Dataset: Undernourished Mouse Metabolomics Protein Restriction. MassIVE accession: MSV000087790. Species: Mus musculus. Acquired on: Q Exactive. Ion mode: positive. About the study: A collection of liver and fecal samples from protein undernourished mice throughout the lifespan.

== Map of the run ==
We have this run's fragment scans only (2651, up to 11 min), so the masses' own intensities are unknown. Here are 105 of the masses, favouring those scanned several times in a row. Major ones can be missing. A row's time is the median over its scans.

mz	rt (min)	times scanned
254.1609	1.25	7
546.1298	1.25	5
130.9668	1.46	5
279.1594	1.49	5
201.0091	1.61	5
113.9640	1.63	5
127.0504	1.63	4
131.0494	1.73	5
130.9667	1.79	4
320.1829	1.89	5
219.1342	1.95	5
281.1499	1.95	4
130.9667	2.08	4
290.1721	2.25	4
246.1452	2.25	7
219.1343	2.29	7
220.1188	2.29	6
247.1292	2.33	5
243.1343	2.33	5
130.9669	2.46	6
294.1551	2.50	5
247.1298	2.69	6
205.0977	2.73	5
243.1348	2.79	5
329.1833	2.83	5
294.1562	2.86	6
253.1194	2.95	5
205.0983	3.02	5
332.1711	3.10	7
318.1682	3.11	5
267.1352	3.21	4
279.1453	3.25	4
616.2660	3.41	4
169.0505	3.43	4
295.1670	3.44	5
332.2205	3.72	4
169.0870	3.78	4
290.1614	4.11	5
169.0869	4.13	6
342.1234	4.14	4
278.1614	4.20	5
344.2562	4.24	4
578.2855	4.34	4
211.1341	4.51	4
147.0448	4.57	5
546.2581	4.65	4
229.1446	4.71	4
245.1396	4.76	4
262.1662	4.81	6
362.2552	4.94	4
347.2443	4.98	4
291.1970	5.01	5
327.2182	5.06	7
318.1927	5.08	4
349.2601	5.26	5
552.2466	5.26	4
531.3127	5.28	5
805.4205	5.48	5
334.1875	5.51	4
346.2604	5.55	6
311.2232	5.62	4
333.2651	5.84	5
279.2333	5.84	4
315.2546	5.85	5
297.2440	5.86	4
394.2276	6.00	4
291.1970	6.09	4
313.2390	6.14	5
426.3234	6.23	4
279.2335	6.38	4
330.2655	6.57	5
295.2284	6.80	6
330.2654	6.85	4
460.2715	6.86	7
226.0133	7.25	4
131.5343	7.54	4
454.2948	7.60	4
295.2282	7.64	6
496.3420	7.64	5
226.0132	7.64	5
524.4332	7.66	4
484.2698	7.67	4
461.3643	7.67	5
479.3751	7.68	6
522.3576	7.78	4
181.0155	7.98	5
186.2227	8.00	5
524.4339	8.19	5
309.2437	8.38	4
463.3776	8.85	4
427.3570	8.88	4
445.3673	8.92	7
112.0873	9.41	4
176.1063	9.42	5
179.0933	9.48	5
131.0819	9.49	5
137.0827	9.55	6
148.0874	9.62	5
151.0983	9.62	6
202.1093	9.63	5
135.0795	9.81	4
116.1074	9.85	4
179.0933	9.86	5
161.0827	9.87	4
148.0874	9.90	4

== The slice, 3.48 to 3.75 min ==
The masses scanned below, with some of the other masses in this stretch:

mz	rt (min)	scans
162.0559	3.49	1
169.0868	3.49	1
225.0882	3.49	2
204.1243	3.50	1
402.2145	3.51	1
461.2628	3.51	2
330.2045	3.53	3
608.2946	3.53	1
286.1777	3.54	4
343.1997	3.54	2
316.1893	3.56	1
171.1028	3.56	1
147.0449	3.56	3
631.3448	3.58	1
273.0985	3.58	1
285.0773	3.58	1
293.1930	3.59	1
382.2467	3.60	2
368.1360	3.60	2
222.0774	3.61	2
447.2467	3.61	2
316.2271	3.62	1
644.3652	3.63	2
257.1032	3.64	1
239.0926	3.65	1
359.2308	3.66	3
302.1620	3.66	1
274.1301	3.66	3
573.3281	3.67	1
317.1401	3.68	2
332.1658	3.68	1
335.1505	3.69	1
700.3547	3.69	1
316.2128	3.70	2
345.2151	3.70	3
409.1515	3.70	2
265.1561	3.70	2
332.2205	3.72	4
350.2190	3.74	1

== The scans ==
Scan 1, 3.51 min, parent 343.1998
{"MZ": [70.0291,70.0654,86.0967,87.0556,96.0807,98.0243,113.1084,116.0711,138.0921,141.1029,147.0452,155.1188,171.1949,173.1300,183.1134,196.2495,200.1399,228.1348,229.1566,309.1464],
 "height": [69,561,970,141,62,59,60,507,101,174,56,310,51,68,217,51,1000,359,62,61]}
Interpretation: Likely formula C15H26N4O5 ([M+H]+, ion C15H27N4O5+).
Possible structures for C15H26N4O5 [M+H]+ (probability): Asn-Ile-Pro, CCC(C)C(NC(=O)C(N)CC(N)=O)C(=O)N1CCCC1C(=O)O: 0.27; Asn-Leu-Pro, CC(C)CC(NC(=O)C(N)CC(N)=O)C(=O)N1CCCC1C(=O)O: 0.09; not listed: 0.64
Assigned peaks: 70.0291 C3H4NO+; 70.0654 C4H8N+; 86.0967 C5H12N+; 87.0556 C3H7N2O+; 96.0807 C6H10N+; 98.0243 C4H4NO2+; 113.1084 C6H13N2+; 116.0711 C5H10NO2+; 138.0921 C8H12NO+; 141.1029 C7H13N2O+; 147.0452 C9H7O2+; 155.1188 C8H15N2O+; 173.1300 C8H17N2O2+; 183.1134 C9H15N2O2+; 200.1399 C9H18N3O2+; 228.1348 C10H18N3O3+; 229.1566 C11H21N2O3+

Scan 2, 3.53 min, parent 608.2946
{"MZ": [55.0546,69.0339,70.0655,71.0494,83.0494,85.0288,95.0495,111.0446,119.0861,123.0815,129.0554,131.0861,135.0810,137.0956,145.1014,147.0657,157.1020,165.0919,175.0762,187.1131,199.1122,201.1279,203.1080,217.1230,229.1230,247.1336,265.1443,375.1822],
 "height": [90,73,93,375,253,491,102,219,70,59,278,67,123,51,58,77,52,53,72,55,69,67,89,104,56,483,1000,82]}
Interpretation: Likely formula C27H42O14 ([M+NH4]+, ion C27H46NO14+).
Assigned peaks: 55.0546 C4H7+; 69.0339 C4H5O+; 71.0494 C4H7O+; 83.0494 C5H7O+; 85.0288 C4H5O2+; 95.0495 C6H7O+; 111.0446 C6H7O2+; 119.0861 C9H11+; 123.0815 C8H11O+; 129.0554 C6H9O3+; 131.0861 C10H11+; 135.0810 C9H11O+; 145.1014 C11H13+; 147.0657 C6H11O4+; 157.1020 C12H13+; 165.0919 C10H13O2+; 175.0762 C11H11O2+; 187.1131 C13H15O+; 199.1122 C14H15O+; 201.1279 C14H17O+; 203.1080 C13H15O2+; 217.1230 C14H17O2+; 229.1230 C15H17O2+; 247.1336 C15H19O3+; 265.1443 C15H21O4+

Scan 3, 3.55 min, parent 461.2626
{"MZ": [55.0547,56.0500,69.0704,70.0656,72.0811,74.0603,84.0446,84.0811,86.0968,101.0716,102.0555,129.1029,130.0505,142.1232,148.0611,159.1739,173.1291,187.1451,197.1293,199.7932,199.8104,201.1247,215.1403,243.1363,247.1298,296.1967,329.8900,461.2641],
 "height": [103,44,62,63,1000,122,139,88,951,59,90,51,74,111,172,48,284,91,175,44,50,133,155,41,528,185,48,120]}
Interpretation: Likely formula C20H36N4O8 ([M+H]+, ion C20H37N4O8+). Likely class: Polypeptides.
Possible structures for C20H36N4O8 [M+H]+ (probability): CC(C)CC(N)C(=O)NC(C(=O)NC(C(=O)NC(CCC(=O)O)C(=O)O)C(C)C)C(C)O (in silico): 0.07; CCC(C)C(N)C(=O)NC(C(=O)NC(C(=O)NC(CCC(=O)O)C(=O)O)C(C)C)C(C)O (in silico): 0.04; not listed: 0.89
Assigned peaks: 55.0547 C4H7+; 56.0500 C3H6N+; 69.0704 C5H9+; 70.0656 C4H8N+; 72.0811 C4H10N+; 74.0603 C3H8NO+; 84.0446 C4H6NO+; 84.0811 C5H10N+; 86.0968 C5H12N+; 101.0716 C4H9N2O+; 102.0555 C4H8NO2+; 129.1029 C6H13N2O+; 130.0505 C5H8NO3+; 142.1232 C8H16NO+; 148.0611 C5H10NO4+; 173.1291 C8H17N2O2+; 187.1451 C9H19N2O2+; 197.1293 C10H17N2O2+; 201.1247 C9H17N2O3+; 215.1403 C10H19N2O3+; 247.1298 C10H19N2O5+; 296.1967 C15H26N3O3+; 461.2641 C20H37N4O8+ precursor

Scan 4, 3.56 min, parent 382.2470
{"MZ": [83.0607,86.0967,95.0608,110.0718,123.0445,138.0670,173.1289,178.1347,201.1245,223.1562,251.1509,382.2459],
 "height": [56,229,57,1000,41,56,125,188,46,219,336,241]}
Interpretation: Tentatively CCC(C)C(NC(=O)C(Cc1cnc[nH]1)NC(=O)C(N)CC(C)C)C(=O)O or a related isomer (C18H31N5O4, [M+H]+). Likely class: Polypeptides.
Assigned peaks: 83.0607 C4H7N2+; 86.0967 C5H12N+; 95.0608 C5H7N2+; 110.0718 C5H8N3+; 123.0445 C7H7O2+; 138.0670 C6H8N3O+; 173.1289 C8H17N2O2+; 178.1347 C10H16N3+; 201.1245 C9H17N2O3+; 223.1562 C11H19N4O+; 251.1509 C12H19N4O2+; 382.2459 C18H32N5O4+ precursor

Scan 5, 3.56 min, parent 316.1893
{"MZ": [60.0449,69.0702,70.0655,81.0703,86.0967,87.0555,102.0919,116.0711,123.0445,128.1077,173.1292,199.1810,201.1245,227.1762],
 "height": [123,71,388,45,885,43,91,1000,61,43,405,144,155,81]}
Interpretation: Likely formula C14H25N3O5 ([M+H]+, ion C14H26N3O5+).
Possible structures for C14H25N3O5 [M+H]+ (probability): Ser-Ile-Pro, CCC(C)C(NC(=O)C(N)CO)C(=O)N1CCCC1C(=O)O: 0.05; Ser-Leu-Pro, CC(C)CC(NC(=O)C(N)CO)C(=O)N1CCCC1C(=O)O: 0.04; Leu-Ser-Pro, CC(C)CC(N)C(=O)NC(CO)C(=O)N1CCCC1C(=O)O: 0.03; not listed: 0.88
Assigned peaks: 60.0449 C2H6NO+; 69.0702 C5H9+; 70.0655 C4H8N+; 81.0703 C6H9+; 86.0967 C5H12N+; 87.0555 C3H7N2O+; 102.0919 C5H12NO+; 116.0711 C5H10NO2+; 123.0445 C7H7O2+; 128.1077 C7H14NO+; 173.1292 C8H17N2O2+; 199.1810 C11H23N2O+; 201.1245 C9H17N2O3+; 227.1762 C12H23N2O2+

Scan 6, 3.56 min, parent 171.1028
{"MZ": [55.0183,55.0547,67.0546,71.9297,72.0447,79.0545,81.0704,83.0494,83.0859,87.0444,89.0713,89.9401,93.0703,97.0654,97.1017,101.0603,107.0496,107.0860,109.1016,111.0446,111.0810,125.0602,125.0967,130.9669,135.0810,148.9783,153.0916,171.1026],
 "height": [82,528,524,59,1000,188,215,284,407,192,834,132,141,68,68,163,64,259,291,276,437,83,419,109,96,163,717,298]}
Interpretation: Likely formula C9H14O3 ([M+H]+, ion C9H15O3+).
Assigned peaks: 55.0183 C3H3O+; 55.0547 C4H7+; 67.0546 C5H7+; 79.0545 C6H7+; 81.0704 C6H9+; 83.0494 C5H7O+; 83.0859 C6H11+; 87.0444 C4H7O2+; 93.0703 C7H9+; 97.0654 C6H9O+; 97.1017 C7H13+; 101.0603 C5H9O2+; 107.0496 C7H7O+; 107.0860 C8H11+; 109.1016 C8H13+; 111.0446 C6H7O2+; 111.0810 C7H11O+; 125.0602 C7H9O2+; 125.0967 C8H13O+; 135.0810 C9H11O+; 153.0916 C9H13O2+; 171.1026 C9H15O3+ precursor

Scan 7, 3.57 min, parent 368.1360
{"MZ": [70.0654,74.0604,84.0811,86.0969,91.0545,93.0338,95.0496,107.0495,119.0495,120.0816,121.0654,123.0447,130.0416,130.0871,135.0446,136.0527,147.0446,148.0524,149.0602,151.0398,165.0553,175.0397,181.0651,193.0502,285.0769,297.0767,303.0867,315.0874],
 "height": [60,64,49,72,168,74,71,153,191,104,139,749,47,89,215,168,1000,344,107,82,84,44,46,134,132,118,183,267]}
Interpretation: Likely formula C17H18O8 ([M+NH4]+, ion C17H22NO8+).
Assigned peaks: 91.0545 C7H7+; 93.0338 C6H5O+; 95.0496 C6H7O+; 107.0495 C7H7O+; 119.0495 C8H7O+; 121.0654 C8H9O+; 123.0447 C7H7O2+; 135.0446 C8H7O2+; 136.0527 C8H8O2+•; 147.0446 C9H7O2+; 148.0524 C9H8O2+•; 149.0602 C9H9O2+; 151.0398 C8H7O3+; 165.0553 C9H9O3+; 175.0397 C10H7O3+; 181.0651 C13H9O+; 193.0502 C10H9O4+; 285.0769 C16H13O5+; 297.0767 C17H13O5+; 303.0867 C16H15O6+; 315.0874 C17H15O6+

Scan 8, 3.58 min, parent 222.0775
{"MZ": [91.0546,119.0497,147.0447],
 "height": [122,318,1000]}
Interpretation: The ion is C11H12NO4+.
Assigned peaks: 91.0546 C7H7+; 119.0497 C8H7O+; 147.0447 C9H7O2+

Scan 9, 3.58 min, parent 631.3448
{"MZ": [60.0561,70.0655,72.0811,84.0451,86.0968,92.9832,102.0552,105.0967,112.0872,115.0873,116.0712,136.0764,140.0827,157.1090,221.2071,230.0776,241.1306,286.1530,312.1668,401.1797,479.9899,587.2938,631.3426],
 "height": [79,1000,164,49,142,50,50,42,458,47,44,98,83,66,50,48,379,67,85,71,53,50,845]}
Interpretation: Likely formula C26H46N8O10 ([M+H]+, ion C26H47N8O10+). This scan alone may not settle the call.
Assigned peaks: 70.0655 C4H8N+; 72.0811 C4H10N+; 84.0451 C4H6NO+; 86.0968 C5H12N+; 102.0552 C4H8NO2+; 112.0872 C5H10N3+; 115.0873 C5H11N2O+; 116.0712 C5H10NO2+; 136.0764 C8H10NO+; 140.0827 C6H10N3O+; 157.1090 C6H13N4O+; 230.0776 C8H12N3O5+; 241.1306 C10H17N4O3+; 286.1530 C11H20N5O4+; 401.1797 C15H25N6O7+; 631.3426 C26H47N8O10+ precursor

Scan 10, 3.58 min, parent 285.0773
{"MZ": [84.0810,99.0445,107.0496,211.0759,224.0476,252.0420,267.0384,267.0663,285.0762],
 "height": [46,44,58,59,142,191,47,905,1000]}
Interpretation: Likely formula C16H12O5 ([M+H]+, ion C16H13O5+).
Assigned peaks: 99.0445 C5H7O2+; 107.0496 C7H7O+; 211.0759 C14H11O2+; 224.0476 C14H8O3+•; 252.0420 C15H8O4+•; 267.0663 C16H11O4+; 285.0762 C16H13O5+ precursor

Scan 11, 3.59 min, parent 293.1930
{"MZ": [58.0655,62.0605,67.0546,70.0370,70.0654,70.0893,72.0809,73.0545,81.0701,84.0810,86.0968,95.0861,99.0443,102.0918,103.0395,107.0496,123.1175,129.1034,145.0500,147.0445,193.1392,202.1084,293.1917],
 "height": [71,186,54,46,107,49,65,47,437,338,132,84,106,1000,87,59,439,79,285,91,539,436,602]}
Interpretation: Low-mass fragments fit 123.1175 C9H15+, 107.0496 C7H7O+, 95.0861 C7H11+, 86.0968 C5H12N+, 84.0810 C5H10N+, 81.0701 C6H9+, 72.0809 C4H10N+, 70.0654 C4H8N+, 67.0546 C5H7+, 62.0605 C2H8NO+, 58.0655 C3H8N+. No confident formula. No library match.

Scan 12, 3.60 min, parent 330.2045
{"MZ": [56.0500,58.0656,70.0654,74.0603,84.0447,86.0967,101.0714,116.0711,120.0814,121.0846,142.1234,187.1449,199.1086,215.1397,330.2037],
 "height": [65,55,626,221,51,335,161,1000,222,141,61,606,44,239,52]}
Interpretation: Likely formula C15H27N3O5 ([M+H]+, ion C15H28N3O5+). Likely class: Carboxylic acids and derivatives.
Possible structures for C15H27N3O5 [M+H]+ (probability): Thr-Ile-Pro, CCC(C)C(NC(=O)C(N)C(C)O)C(=O)N1CCCC1C(=O)O: 0.17; Thr-Leu-Pro, CC(C)CC(NC(=O)C(N)C(C)O)C(=O)N1CCCC1C(=O)O: 0.09; not listed: 0.74
Assigned peaks: 56.0500 C3H6N+; 58.0656 C3H8N+; 70.0654 C4H8N+; 74.0603 C3H8NO+; 84.0447 C4H6NO+; 86.0967 C5H12N+; 101.0714 C4H9N2O+; 116.0711 C5H10NO2+; 120.0814 C8H10N+; 142.1234 C8H16NO+; 187.1449 C9H19N2O2+; 199.1086 C9H15N2O3+; 215.1397 C10H19N2O3+; 330.2037 C15H28N3O5+ precursor

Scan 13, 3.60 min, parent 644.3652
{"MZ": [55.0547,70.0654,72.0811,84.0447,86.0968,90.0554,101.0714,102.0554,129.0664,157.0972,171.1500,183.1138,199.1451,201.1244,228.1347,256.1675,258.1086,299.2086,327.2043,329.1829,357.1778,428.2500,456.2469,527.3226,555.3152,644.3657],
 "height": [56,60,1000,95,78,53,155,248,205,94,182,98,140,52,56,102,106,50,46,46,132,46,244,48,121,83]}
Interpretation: Likely formula C28H49N7O10 ([M+H]+, ion C28H50N7O10+). Likely class: Carboxylic acids and derivatives.
Possible structures for C28H49N7O10 [M+H]+ (probability): CC(NC(=O)C(NC(=O)C(CCC(=O)O)NC(=O)C(C)NC(=O)CNC(=O)C(NC(=O)C(N)C(C)C)C(C)C)C(C)C)C(=O)O (in silico): 0.10; not listed: 0.90
Assigned peaks: 55.0547 C4H7+; 70.0654 C4H8N+; 72.0811 C4H10N+; 84.0447 C4H6NO+; 86.0968 C5H12N+; 90.0554 C3H8NO2+; 101.0714 C4H9N2O+; 102.0554 C4H8NO2+; 129.0664 C5H9N2O2+; 157.0972 C7H13N2O2+; 171.1500 C9H19N2O+; 183.1138 C9H15N2O2+; 199.1451 C10H19N2O2+; 201.1244 C9H17N2O3+; 228.1347 C10H18N3O3+; 256.1675 C12H22N3O3+; 258.1086 C10H16N3O5+; 299.2086 C14H27N4O3+; 327.2043 C15H27N4O4+; 456.2469 C20H34N5O7+; 527.3226 C24H43N6O7+; 555.3152 C25H43N6O8+; 644.3657 C28H50N7O10+ precursor

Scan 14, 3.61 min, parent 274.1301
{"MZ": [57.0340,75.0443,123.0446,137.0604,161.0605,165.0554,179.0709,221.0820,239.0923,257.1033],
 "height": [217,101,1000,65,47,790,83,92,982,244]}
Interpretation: Likely formula C12H16O6 ([M+NH4]+, ion C12H20NO6+).
Assigned peaks: 57.0340 C3H5O+; 75.0443 C3H7O2+; 123.0446 C7H7O2+; 137.0604 C8H9O2+; 161.0605 C10H9O2+; 165.0554 C9H9O3+; 179.0709 C10H11O3+; 221.0820 C12H13O4+; 239.0923 C12H15O5+; 257.1033 C12H17O6+

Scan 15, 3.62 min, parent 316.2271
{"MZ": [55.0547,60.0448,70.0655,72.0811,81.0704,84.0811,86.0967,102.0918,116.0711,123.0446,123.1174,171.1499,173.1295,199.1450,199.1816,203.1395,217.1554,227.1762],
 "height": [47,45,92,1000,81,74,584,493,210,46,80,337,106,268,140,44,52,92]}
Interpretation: Low-mass fragments fit 123.1174 C9H15+, 116.0711 C5H10NO2+, 102.0918 C5H12NO+, 86.0967 C5H12N+, 84.0811 C5H10N+, 81.0704 C6H9+, 72.0811 C4H10N+, 70.0655 C4H8N+. No confident formula. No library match.

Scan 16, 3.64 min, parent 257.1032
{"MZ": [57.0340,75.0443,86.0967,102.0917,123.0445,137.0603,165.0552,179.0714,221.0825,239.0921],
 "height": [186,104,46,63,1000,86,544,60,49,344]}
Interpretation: Comes out with scan 14, and the two masses fit one molecule, C12H16O6, as [M+NH4]+ there and [M+H]+ here. So this ion is probably C12H17O6+.
Assigned peaks: 57.0340 C3H5O+; 75.0443 C3H7O2+; 123.0445 C7H7O2+; 137.0603 C8H9O2+; 165.0552 C9H9O3+; 179.0714 C10H11O3+; 221.0825 C12H13O4+; 239.0921 C12H15O5+

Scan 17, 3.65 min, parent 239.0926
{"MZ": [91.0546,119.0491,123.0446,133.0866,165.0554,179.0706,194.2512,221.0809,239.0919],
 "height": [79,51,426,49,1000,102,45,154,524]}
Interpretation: Appears at about the same time as scan 14, and together they fit one molecule, C12H16O6, as [M+NH4]+ there and [M+H-H2O]+ here. That would make the ion C12H15O5+.
Assigned peaks: 91.0546 C7H7+; 119.0491 C8H7O+; 123.0446 C7H7O2+; 165.0554 C9H9O3+; 179.0706 C10H11O3+; 221.0809 C12H13O4+; 239.0919 C12H15O5+ precursor

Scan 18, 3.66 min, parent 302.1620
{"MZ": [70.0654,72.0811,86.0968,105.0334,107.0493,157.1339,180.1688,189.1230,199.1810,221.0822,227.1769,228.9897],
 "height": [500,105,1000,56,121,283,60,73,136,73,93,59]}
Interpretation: Low-mass fragments fit 86.0968 C5H12N+, 72.0811 C4H10N+, 70.0654 C4H8N+. Tentative formulas, best first: C14H24NO6+ 0.20. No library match.

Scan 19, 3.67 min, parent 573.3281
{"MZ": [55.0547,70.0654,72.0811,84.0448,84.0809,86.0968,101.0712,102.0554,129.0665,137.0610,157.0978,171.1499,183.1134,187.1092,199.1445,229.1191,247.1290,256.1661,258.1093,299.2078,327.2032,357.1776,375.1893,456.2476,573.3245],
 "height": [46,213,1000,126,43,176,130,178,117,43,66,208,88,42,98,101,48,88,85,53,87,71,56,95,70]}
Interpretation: Likely formula C25H44N6O9 ([M+H]+, ion C25H45N6O9+). Likely class: Carboxylic acids and derivatives.
Assigned peaks: 55.0547 C4H7+; 70.0654 C4H8N+; 72.0811 C4H10N+; 84.0448 C4H6NO+; 84.0809 C5H10N+; 86.0968 C5H12N+; 101.0712 C4H9N2O+; 102.0554 C4H8NO2+; 129.0665 C5H9N2O2+; 137.0610 C8H9O2+; 157.0978 C7H13N2O2+; 171.1499 C9H19N2O+; 183.1134 C9H15N2O2+; 187.1092 C8H15N2O3+; 199.1445 C10H19N2O2+; 229.1191 C10H17N2O4+; 247.1290 C10H19N2O5+; 256.1661 C12H22N3O3+; 258.1093 C10H16N3O5+; 299.2078 C14H27N4O3+; 357.1776 C15H25N4O6+; 375.1893 C15H27N4O7+; 456.2476 C20H34N5O7+; 573.3245 C25H45N6O9+ precursor

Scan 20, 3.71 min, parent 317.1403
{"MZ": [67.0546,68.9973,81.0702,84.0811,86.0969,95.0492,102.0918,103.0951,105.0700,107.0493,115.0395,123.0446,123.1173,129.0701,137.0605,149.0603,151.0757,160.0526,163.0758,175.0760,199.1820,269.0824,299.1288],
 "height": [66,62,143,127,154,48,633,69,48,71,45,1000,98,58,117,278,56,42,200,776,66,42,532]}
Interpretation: Mass differences fit H2O to 299.1288. Low-mass fragments fit 129.0701 C10H9+, 123.1173 C9H15+, 123.0446 C7H7O2+, 102.0918 C5H12NO+, 86.0969 C5H12N+, 84.0811 C5H10N+, 81.0702 C6H9+, 67.0546 C5H7+. Tentative formulas, best first: C15H23N2NaO2P+ 0.19. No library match.

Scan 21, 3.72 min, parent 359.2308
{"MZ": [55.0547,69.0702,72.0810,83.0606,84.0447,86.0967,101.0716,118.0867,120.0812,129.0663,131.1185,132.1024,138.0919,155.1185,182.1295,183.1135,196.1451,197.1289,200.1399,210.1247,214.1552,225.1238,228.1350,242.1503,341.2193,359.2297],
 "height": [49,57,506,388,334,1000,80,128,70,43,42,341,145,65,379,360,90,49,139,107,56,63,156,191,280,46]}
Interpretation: Tentatively Gln-Val-Leu, CC(C)CC(NC(=O)C(NC(=O)C(N)CCC(N)=O)C(C)C)C(=O)O or a related isomer (C16H30N4O5, [M+H]+).
Possible structures for C16H30N4O5 [M+H]+ (probability): Gln-Val-Leu, CC(C)CC(NC(=O)C(NC(=O)C(N)CCC(N)=O)C(C)C)C(=O)O: 0.26; Gln-Val-Ile, CCC(C)C(NC(=O)C(NC(=O)C(N)CCC(N)=O)C(C)C)C(=O)O: 0.07; not listed: 0.67
Assigned peaks: 55.0547 C4H7+; 69.0702 C5H9+; 72.0810 C4H10N+; 83.0606 C4H7N2+; 84.0447 C4H6NO+; 86.0967 C5H12N+; 101.0716 C4H9N2O+; 118.0867 C5H12NO2+; 120.0812 C8H10N+; 129.0663 C5H9N2O2+; 131.1185 C6H15N2O+; 132.1024 C6H14NO2+; 138.0919 C8H12NO+; 155.1185 C8H15N2O+; 182.1295 C9H16N3O+; 183.1135 C9H15N2O2+; 196.1451 C10H18N3O+; 197.1289 C10H17N2O2+; 200.1399 C9H18N3O2+; 210.1247 C10H16N3O2+; 214.1552 C10H20N3O2+; 225.1238 C11H17N2O3+; 228.1350 C10H18N3O3+; 242.1503 C11H20N3O3+; 341.2193 C16H29N4O4+; 359.2297 C16H31N4O5+ precursor

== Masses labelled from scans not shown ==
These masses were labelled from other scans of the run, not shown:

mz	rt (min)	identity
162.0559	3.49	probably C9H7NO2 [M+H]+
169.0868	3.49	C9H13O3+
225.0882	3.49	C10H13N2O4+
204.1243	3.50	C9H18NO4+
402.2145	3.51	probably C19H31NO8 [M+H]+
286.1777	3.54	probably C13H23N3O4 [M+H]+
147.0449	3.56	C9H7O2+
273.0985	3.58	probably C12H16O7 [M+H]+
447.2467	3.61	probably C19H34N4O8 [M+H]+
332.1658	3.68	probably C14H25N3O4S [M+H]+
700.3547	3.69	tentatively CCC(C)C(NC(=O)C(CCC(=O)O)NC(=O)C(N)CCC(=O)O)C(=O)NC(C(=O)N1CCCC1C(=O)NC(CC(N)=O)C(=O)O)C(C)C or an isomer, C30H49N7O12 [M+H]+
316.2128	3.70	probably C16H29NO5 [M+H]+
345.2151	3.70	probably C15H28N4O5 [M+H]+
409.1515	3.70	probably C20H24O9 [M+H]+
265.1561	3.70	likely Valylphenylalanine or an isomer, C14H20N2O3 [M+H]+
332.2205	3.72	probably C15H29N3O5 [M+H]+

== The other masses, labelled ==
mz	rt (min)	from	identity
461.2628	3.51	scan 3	probably C20H36N4O8 [M+H]+
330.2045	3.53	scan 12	probably C15H27N3O5 [M+H]+
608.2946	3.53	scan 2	probably C27H42O14 [M+NH4]+
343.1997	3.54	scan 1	probably C15H26N4O5 [M+H]+
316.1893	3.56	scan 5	probably C14H25N3O5 [M+H]+
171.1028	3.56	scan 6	probably C9H14O3 [M+H]+
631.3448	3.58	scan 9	probably C26H46N8O10 [M+H]+
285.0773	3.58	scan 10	probably C16H12O5 [M+H]+
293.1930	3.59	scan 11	not assigned
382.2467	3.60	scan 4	tentatively CCC(C)C(NC(=O)C(Cc1cnc[nH]1)NC(=O)C(N)CC(C)C)C(=O)O or an isomer, C18H31N5O4 [M+H]+
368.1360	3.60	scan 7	probably C17H18O8 [M+NH4]+
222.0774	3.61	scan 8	C11H12NO4+
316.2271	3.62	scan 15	not assigned
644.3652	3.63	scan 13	probably C28H49N7O10 [M+H]+
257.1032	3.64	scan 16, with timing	probably [M+H]+ of the molecule that gives 274.1301 (C12H16O6)
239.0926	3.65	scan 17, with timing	probably [M+H-H2O]+ of the molecule that gives 274.1301 (C12H16O6)
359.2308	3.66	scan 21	tentatively Gln-Val-Leu or an isomer, C16H30N4O5 [M+H]+
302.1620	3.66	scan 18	not assigned
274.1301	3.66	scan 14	probably C12H16O6 [M+NH4]+
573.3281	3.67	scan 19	probably C25H44N6O9 [M+H]+
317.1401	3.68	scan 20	not assigned
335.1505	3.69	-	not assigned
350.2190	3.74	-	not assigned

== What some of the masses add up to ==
- At 3.66 min, 3 masses probably come from one molecule, C12H16O6: 274.1301 [M+NH4]+, 257.1032 [M+H]+ and 239.0926 [M+H-H2O]+.